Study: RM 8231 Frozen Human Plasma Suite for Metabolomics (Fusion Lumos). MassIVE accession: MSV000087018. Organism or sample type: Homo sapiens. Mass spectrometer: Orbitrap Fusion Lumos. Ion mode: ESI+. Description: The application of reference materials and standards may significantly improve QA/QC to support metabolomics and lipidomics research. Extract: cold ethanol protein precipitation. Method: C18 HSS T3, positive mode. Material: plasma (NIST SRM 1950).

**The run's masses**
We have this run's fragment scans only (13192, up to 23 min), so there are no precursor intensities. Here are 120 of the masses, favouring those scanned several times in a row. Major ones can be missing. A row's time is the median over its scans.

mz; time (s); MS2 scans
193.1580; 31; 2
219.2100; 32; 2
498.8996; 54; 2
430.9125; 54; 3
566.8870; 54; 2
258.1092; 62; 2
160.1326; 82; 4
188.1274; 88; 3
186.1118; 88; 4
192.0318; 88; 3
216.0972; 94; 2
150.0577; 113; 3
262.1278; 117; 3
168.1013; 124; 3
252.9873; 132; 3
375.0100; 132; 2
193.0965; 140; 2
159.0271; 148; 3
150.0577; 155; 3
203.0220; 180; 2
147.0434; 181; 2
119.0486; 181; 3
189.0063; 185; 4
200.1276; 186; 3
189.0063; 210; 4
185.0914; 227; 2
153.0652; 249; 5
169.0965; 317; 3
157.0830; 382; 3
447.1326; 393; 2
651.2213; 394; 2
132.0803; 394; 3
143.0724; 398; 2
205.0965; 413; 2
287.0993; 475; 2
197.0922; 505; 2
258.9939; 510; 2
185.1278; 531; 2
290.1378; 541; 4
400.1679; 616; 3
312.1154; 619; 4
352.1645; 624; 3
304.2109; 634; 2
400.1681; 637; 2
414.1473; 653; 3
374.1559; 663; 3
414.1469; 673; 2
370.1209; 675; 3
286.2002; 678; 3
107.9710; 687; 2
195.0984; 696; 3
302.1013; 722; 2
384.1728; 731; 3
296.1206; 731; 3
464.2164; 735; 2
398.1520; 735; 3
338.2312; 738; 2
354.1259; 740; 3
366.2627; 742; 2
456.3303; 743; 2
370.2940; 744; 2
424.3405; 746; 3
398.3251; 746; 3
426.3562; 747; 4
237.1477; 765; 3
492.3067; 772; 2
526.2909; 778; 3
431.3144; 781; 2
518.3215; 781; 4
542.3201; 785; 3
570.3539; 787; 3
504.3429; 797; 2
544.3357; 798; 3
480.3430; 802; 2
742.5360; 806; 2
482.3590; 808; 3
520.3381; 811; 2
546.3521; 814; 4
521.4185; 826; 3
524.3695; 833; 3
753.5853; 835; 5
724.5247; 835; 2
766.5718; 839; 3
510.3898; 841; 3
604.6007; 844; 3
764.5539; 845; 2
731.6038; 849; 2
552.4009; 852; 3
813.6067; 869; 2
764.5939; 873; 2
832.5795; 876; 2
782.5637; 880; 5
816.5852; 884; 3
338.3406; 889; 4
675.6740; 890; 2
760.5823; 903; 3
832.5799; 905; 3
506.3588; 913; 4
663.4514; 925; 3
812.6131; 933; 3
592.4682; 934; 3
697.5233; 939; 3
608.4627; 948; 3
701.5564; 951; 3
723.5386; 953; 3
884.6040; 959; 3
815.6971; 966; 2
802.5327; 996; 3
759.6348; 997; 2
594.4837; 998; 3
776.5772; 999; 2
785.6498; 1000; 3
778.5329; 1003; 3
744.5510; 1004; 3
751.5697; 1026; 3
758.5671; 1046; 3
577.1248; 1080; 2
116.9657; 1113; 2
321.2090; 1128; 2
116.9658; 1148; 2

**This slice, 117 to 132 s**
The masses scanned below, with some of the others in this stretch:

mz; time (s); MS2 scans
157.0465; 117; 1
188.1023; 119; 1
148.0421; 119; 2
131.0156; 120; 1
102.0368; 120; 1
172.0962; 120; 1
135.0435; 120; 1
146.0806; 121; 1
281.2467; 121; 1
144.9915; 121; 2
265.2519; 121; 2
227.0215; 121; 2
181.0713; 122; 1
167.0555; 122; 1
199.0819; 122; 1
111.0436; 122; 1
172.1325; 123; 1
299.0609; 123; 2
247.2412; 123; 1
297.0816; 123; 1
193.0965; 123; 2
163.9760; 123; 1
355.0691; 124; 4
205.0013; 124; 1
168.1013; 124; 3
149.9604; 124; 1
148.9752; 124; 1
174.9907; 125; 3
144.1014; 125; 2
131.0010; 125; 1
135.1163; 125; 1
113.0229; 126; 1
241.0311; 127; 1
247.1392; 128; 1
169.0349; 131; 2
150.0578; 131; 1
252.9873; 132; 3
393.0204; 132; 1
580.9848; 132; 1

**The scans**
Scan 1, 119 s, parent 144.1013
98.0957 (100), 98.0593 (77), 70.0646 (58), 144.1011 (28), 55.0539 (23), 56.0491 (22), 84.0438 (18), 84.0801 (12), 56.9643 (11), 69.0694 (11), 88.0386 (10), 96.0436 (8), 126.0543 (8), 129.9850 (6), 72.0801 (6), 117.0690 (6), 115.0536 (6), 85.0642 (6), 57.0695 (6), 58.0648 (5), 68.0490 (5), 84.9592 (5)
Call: The ion is C7H14NO2+.
Assigned peaks:
- 55.0539 = C4H7+ (loss of C3H7NO2)
- 56.0491 = C3H6N+ (loss of C4H8O2)
- 57.0695 = C4H9+ (loss of C3H5NO2)
- 58.0648 = C3H8N+ (loss of C4H6O2)
- 68.0490 = C4H6N+ (loss of C3H8O2)
- 69.0694 = C5H9+ (loss of C2H5NO2)
- 70.0646 = C4H8N+ (loss of C3H6O2)
- 72.0801 = C4H10N+ (loss of C3H4O2)
- 84.0438 = C4H6NO+ (loss of C3H8O)
- 84.0801 = C5H10N+ (loss of C2H4O2)
- 85.0642 = C5H9O+ (loss of C2H5NO)
- 88.0386 = C3H6NO2+ (loss of C4H8)
- 96.0436 = C5H6NO+
- 98.0593 = C5H8NO+ (loss of C2H6O)
- 98.0957 = C6H12N+ (loss of CH2O2)
- 144.1011 = C7H14NO2+ (precursor)

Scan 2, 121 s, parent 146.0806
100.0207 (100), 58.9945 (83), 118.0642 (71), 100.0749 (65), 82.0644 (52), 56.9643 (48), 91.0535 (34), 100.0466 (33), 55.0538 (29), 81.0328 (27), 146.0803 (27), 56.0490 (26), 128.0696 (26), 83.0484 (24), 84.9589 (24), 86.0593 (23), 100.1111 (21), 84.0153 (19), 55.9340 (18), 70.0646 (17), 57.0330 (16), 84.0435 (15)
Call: The ion is C6H12NO3+. This scan alone may not settle the call. Some main peaks are unassigned, so the spectrum may be mixed.

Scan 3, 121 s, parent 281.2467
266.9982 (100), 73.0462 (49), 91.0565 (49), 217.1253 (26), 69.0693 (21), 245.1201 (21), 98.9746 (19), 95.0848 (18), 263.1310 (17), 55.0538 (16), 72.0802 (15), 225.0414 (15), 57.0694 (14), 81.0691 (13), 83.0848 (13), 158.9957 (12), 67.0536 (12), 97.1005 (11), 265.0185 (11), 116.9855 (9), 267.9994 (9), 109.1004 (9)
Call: The ion is C18H33O2+. Another ion of the same compound would help confirm this. Some main peaks are unassigned, so the spectrum may be mixed.

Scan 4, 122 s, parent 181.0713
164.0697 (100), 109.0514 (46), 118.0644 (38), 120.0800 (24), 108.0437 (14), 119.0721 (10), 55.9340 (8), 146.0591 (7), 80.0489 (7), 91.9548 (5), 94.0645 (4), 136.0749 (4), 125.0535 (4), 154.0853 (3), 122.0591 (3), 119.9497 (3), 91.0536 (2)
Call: Best ion formula, uncertain: C7H9N4O2+.

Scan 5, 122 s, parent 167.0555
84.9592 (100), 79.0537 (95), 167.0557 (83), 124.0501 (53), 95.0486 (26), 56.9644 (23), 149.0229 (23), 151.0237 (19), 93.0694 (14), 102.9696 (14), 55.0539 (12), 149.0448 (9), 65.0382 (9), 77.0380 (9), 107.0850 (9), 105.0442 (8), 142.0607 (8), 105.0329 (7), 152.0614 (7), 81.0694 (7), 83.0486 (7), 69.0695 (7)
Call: Precursor loses HNCO to 124.0501. Low-mass fragments fit 149.0448 C6H5N4O+, 124.0501 C5H6N3O+, 105.0442 C6H5N2+, 95.0486 C6H7O+, 93.0694 C7H9+, 77.0380 C6H5+.

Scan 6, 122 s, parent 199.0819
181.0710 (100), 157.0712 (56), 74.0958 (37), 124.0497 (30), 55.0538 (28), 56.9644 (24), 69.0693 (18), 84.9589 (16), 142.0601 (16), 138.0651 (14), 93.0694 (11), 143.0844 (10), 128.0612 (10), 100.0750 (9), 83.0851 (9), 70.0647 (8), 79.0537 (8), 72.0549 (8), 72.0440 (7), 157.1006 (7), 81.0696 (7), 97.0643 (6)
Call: [M+H]+ of C7H10N4O3; best candidate, uncertain: 5-Acetylamino-6-amino-3-methyluracil, CC(=O)Nc1c(N)[nH]c(=O)n(C)c1=O.
Chance of each structure for C7H10N4O3 [M+H]+:
- 5-Acetylamino-6-amino-3-methyluracil, CC(=O)Nc1c(N)[nH]c(=O)n(C)c1=O: 58%
- 6-amino-5[N-methylformylamino]-1-methyluracil, CC(=O)Nc1c(O)nc(=O)n(C)c1N: 6%
- 2-hydroxy-1,7-dimethyl-3,9-dihydro-2H-purine-6,8-dione, CN1C(=O)c2c([nH]c(=O)n2C)NC1O: 5%
- none of these: 31%
Assigned peaks:
- 55.0538 = C4H7+
- 69.0693 = C5H9+
- 70.0647 = C4H8N+
- 72.0440 = C3H6NO+
- 100.0750 = C5H10NO+ (loss of C2HN3O2)
- 124.0497 = C5H6N3O+ (loss of C2H5NO2)
- 138.0651 = C6H8N3O+ (loss of CH3NO2)
- 142.0601 = C5H8N3O2+ (loss of C2H3NO)
- 157.0712 = C5H9N4O2+ (loss of C2H2O)
- 181.0710 = C7H9N4O2+ (loss of H2O)

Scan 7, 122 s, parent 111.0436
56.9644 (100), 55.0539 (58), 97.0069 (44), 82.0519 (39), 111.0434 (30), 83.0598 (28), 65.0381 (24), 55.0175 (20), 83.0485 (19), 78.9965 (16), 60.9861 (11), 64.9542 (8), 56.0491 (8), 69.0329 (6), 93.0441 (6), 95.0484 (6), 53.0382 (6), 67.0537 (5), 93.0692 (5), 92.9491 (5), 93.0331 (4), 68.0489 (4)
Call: C6H7O2+; most likely C6H6O2 as [M+H]+. No structure assigned. Some main peaks are unassigned, so the spectrum may be mixed.

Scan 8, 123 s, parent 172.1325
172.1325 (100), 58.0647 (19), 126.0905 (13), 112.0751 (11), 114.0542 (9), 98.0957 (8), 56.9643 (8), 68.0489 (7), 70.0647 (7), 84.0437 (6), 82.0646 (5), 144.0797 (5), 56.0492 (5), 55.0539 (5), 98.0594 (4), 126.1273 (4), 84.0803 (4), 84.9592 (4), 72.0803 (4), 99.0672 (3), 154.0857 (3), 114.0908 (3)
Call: C9H18NO2+; most likely C9H17NO2 as [M+H]+. No structure assigned.
Assigned peaks:
- 55.0539 = C4H7+
- 56.0492 = C3H6N+
- 58.0647 = C3H8N+
- 68.0489 = C4H6N+
- 70.0647 = C4H8N+
- 72.0803 = C4H10N+
- 82.0646 = C5H8N+ (loss of C4H10O2)
- 84.0437 = C4H6NO+ (loss of C5H12O)
- 84.0803 = C5H10N+ (loss of C4H8O2)
- 98.0594 = C5H8NO+ (loss of C4H10O)
- 98.0957 = C6H12N+ (loss of C3H6O2)
- 112.0751 = C6H10NO+ (loss of C3H8O)
- 114.0542 = C5H8NO2+ (loss of C4H10)
- 114.0908 = C6H12NO+ (loss of C3H6O)
- 126.0905 = C7H12NO+ (loss of C2H6O)
- 126.1273 = C8H16N+ (loss of CH2O2)
- 172.1325 = C9H18NO2+ (precursor)

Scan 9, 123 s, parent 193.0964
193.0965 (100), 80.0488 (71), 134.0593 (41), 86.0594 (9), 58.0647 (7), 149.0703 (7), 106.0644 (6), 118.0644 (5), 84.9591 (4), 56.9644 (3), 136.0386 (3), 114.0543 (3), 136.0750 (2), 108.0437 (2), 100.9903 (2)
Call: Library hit: 3-Hydroxycotinine; C10H12N2O2; [M+H]+; CN1C(=O)C(O)CC1c1cccnc1.
Assigned peaks:
- 58.0647 = C3H8N+
- 80.0488 = C5H6N+
- 86.0594 = C4H8NO+
- 106.0644 = C7H8N+ (loss of C3H5NO2)
- 108.0437 = C6H6NO+ (loss of C4H7NO)
- 114.0543 = C5H8NO2+ (loss of C5H5N)
- 118.0644 = C8H8N+ (loss of C2H5NO2)
- 134.0593 = C8H8NO+ (loss of C2H5NO)
- 136.0386 = C7H6NO2+ (loss of C3H7N)
- 136.0750 = C8H10NO+ (loss of C2H3NO)
- 149.0703 = C8H9N2O+ (loss of C2H4O)
- 193.0965 = C10H13N2O2+ (precursor)

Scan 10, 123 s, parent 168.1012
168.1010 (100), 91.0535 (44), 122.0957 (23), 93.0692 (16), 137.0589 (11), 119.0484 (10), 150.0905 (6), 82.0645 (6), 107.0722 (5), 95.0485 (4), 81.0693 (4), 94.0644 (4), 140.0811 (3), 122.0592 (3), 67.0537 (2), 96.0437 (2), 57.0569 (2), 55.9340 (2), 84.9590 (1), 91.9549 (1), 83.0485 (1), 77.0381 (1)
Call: C9H14NO2+; most likely C9H13NO2 as [M+H]+. No structure assigned.
Chance of each structure for C9H13NO2 [M+H]+:
- Ecgonidine, CN1C2CC=C(C(=O)O)C1CC2: 39%
- 8-methyl-8-azabicyclo[3.2.1]oct-2-ene-1-carboxylic acid, CN1C2CC=CC1(C(=O)O)CC2: 6%
- 6-methyl-6-azatricyclo[3.2.1.02,4]octane-7-carboxylic acid, CN1C2CC(C3CC32)C1C(=O)O: 3%
- none of these: 52%
Assigned peaks:
- 67.0537 = C5H7+
- 81.0693 = C6H9+ (loss of C3H5NO2)
- 82.0645 = C5H8N+ (loss of C4H6O2)
- 91.0535 = C7H7+ (loss of C2H7NO2)
- 93.0692 = C7H9+ (loss of C2H5NO2)
- 94.0644 = C6H8N+ (loss of C3H6O2)
- 95.0485 = C6H7O+ (loss of C3H7NO)
- 96.0437 = C5H6NO+ (loss of C4H8O)
- 107.0722 = C7H9N+•
- 119.0484 = C8H7O+
- 122.0592 = C7H8NO+ (loss of C2H6O)
- 122.0957 = C8H12N+ (loss of CH2O2)
- 137.0589 = C8H9O2+ (loss of CH5N)
- 150.0905 = C9H12NO+ (loss of H2O)
- 168.1010 = C9H14NO2+ (precursor)

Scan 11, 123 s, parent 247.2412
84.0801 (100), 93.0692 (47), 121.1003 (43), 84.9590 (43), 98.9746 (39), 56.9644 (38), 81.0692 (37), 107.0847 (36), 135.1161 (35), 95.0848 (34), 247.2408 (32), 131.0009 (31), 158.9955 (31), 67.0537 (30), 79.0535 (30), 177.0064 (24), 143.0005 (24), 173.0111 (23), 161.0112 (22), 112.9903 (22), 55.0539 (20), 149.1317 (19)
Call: Low-mass fragments fit 149.1317 C11H17+, 135.1161 C10H15+, 121.1003 C9H13+, 107.0847 C8H11+, 95.0848 C7H11+, 93.0692 C7H9+, 81.0692 C6H9+, 79.0535 C6H7+, 67.0537 C5H7+, 55.0539 C4H7+.

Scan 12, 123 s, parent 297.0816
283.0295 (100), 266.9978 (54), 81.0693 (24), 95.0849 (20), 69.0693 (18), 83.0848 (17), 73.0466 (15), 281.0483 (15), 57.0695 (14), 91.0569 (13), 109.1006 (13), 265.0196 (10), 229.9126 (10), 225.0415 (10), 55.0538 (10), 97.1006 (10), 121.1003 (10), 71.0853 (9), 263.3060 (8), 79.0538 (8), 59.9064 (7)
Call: Low-mass fragments fit 95.0849 C7H11+, 83.0848 C6H11+, 81.0693 C6H9+, 79.0538 C6H7+, 71.0853 C5H11+, 69.0693 C5H9+, 57.0695 C4H9+, 55.0538 C4H7+.

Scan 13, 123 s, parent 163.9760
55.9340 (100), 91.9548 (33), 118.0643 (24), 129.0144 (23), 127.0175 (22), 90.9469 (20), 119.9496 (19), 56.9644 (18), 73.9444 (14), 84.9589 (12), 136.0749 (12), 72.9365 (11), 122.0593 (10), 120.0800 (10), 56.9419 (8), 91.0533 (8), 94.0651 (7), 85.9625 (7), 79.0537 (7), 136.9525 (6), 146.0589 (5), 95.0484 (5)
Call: Likely iron adduct ion: FeC3H8O4+.

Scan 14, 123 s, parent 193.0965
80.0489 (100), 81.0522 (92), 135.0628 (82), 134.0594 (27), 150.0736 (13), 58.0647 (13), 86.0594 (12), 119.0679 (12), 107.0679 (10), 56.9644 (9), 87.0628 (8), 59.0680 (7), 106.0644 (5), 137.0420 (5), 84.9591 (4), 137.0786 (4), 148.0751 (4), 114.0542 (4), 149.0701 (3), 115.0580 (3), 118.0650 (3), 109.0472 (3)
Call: [M+H]+ of C10H12N2O2, probably 3-Hydroxycotinine, CN1C(=O)C(O)CC1c1cccnc1. Some main peaks are unassigned, so the spectrum may be mixed.

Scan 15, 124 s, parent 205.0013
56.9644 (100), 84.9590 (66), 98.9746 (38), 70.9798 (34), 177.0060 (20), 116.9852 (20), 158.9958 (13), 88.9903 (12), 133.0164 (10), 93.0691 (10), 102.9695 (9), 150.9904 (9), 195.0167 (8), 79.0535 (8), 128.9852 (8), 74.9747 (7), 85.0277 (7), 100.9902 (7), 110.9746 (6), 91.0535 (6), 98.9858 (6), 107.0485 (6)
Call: Likely calcium adduct ion: CaC5H9O6+.

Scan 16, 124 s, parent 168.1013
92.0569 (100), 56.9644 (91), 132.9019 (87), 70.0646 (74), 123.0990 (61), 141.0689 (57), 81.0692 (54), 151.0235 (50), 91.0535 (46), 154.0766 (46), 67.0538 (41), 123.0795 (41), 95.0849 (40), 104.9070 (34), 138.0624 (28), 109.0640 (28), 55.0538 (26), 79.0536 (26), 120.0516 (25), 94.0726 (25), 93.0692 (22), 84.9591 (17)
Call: Best ion formula, uncertain: C9H14NO2+. Some main peaks are unassigned, so the spectrum may be mixed.

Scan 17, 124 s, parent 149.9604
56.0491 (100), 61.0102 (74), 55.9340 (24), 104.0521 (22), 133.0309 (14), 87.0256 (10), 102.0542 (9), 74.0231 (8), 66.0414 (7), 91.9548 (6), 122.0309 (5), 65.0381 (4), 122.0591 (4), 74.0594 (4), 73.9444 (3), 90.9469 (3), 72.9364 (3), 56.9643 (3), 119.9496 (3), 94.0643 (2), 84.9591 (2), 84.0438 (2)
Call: Likely iron adduct ion: FeC2H6O4+. This scan alone may not settle the call.

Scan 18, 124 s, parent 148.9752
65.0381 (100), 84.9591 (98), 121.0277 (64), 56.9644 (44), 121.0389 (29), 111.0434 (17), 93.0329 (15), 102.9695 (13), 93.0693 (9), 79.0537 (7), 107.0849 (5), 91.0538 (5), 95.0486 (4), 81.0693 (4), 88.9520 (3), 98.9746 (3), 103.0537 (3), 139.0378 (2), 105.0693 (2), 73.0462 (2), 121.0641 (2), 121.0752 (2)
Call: Precursor loses CH2O2 to 102.9695, CH2O2 + H2O to 84.9591.

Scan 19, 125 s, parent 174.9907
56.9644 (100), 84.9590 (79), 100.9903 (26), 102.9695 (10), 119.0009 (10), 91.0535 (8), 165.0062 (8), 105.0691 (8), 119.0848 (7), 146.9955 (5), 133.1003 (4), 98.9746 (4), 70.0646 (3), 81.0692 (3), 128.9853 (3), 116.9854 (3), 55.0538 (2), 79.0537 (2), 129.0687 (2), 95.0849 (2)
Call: Likely calcium adduct ion: CaC4H7O5+. This scan alone may not settle the call.

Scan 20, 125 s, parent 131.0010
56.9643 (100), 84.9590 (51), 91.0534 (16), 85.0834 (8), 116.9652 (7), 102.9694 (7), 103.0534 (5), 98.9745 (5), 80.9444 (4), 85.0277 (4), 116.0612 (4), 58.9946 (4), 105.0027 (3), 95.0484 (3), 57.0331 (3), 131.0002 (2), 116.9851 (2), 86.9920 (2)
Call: Likely calcium adduct ion: CaC3H7O3+.

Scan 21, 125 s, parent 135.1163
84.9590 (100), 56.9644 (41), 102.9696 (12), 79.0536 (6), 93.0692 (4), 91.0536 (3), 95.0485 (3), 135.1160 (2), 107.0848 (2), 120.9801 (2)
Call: Best ion formula, uncertain: C10H15+. Another ion of the same compound would help confirm this. Some main peaks are unassigned, so the spectrum may be mixed.

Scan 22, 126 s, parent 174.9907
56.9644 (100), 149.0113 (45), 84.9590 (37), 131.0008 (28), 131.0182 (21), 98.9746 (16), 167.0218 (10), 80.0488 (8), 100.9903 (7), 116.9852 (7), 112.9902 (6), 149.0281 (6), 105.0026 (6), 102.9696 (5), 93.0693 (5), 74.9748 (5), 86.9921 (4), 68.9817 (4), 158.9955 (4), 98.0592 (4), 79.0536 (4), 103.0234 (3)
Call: Likely metal adduct ion.

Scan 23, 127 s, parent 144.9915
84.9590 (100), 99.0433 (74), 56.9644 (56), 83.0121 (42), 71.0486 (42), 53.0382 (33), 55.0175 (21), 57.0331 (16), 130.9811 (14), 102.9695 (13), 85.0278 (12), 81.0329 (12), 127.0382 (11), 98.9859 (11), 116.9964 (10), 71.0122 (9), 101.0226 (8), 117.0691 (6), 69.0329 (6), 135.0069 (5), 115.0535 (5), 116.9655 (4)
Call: Precursor loses CH2O2 to 98.9859. Low-mass fragments fit 83.0121 C4H3O2+, 71.0122 C3H3O2+.

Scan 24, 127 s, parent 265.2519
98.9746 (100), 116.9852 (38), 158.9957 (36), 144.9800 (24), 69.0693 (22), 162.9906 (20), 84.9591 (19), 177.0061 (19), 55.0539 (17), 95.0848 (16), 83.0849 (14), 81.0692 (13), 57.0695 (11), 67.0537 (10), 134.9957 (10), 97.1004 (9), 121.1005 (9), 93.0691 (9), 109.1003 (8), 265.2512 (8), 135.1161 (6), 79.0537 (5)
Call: The ion is C18H33O+. Some main peaks are unassigned, so the spectrum may be mixed.

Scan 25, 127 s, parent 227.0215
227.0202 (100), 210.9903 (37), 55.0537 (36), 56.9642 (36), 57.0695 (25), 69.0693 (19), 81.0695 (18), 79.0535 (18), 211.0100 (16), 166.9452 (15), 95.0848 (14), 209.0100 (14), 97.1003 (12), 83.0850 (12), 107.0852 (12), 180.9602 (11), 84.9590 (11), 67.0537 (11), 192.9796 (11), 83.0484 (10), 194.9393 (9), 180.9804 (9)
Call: Precursor loses H2O to 209.0100. Low-mass fragments fit 83.0484 C5H7O+, 79.0535 C6H7+, 69.0693 C5H9+, 67.0537 C5H7+, 57.0695 C4H9+, 55.0537 C4H7+.

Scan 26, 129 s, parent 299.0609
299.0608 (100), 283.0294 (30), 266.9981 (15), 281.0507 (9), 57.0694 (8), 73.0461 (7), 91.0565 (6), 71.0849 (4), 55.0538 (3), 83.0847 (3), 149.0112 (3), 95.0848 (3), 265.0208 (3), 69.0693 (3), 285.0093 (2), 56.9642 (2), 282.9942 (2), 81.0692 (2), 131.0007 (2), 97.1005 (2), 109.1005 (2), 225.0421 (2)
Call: Low-mass fragments fit 97.1005 C7H13+, 95.0848 C7H11+, 83.0847 C6H11+, 81.0692 C6H9+, 71.0849 C5H11+, 69.0693 C5H9+, 57.0694 C4H9+, 55.0538 C4H7+.

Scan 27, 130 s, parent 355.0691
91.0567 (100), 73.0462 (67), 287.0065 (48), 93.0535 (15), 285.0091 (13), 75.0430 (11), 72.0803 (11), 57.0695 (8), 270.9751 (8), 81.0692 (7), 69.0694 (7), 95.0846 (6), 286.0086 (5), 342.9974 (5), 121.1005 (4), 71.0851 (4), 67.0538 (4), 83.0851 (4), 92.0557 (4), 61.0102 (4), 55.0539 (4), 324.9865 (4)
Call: Precursor loses C5H8 to 287.0065. Low-mass fragments fit 95.0846 C7H11+, 93.0535 C3H9O3+, 81.0692 C6H9+, 75.0430 C3H7O2+, 72.0803 C4H10N+, 69.0694 C5H9+, 57.0695 C4H9+.

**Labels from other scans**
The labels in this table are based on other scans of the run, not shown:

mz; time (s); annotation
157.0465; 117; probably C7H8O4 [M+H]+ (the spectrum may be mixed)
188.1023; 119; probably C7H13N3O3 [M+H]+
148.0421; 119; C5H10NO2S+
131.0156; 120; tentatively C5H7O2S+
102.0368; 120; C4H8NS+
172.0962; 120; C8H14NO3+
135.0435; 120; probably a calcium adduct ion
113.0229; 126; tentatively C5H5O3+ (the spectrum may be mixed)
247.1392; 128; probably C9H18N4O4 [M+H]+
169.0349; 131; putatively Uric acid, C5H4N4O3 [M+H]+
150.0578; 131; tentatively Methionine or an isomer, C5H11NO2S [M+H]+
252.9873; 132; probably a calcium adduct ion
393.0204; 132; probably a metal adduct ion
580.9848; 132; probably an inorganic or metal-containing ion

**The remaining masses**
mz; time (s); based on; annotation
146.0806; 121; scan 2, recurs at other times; probably C6H12NO3+ (the spectrum may be mixed) (perhaps background, or a peak's tail)
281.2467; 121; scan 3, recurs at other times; probably C18H33O2+ (the spectrum may be mixed) (perhaps background, or a peak's tail)
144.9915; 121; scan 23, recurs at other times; unlabelled (perhaps background, or a peak's tail)
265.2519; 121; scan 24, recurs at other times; probably C18H33O+ (the spectrum may be mixed) (perhaps background, or a peak's tail)
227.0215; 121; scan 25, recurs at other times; unlabelled (perhaps background, or a peak's tail)
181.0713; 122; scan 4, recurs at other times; tentatively C7H9N4O2+ (perhaps background, or a peak's tail)
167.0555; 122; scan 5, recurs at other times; unlabelled (perhaps background, or a peak's tail)
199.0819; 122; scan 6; tentatively 5-Acetylamino-6-amino-3-methyluracil, C7H10N4O3 [M+H]+
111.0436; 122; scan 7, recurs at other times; probably C6H6O2 [M+H]+ (the spectrum may be mixed) (perhaps background, or a peak's tail)
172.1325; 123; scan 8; probably C9H17NO2 [M+H]+
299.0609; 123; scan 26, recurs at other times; unlabelled (perhaps background, or a peak's tail)
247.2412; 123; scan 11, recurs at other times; unlabelled (perhaps background, or a peak's tail)
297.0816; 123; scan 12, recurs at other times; unlabelled (perhaps background, or a peak's tail)
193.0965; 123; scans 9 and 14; putatively 3-Hydroxycotinine, C10H12N2O2 [M+H]+
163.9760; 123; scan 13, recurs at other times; probably an iron adduct ion (perhaps background, or a peak's tail)
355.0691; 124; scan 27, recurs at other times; unlabelled (perhaps background, or a peak's tail)
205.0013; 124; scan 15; probably a calcium adduct ion
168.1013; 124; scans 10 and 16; probably C9H13NO2 [M+H]+
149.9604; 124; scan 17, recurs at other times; probably an iron adduct ion (perhaps background, or a peak's tail)
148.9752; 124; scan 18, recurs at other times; unlabelled (perhaps background, or a peak's tail)
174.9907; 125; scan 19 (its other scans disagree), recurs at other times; probably a calcium adduct ion (perhaps background, or a peak's tail)
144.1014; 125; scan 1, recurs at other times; C7H14NO2+ (perhaps background, or a peak's tail)
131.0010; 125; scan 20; probably a calcium adduct ion
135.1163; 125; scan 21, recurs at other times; tentatively C10H15+ (the spectrum may be mixed) (perhaps background, or a peak's tail)
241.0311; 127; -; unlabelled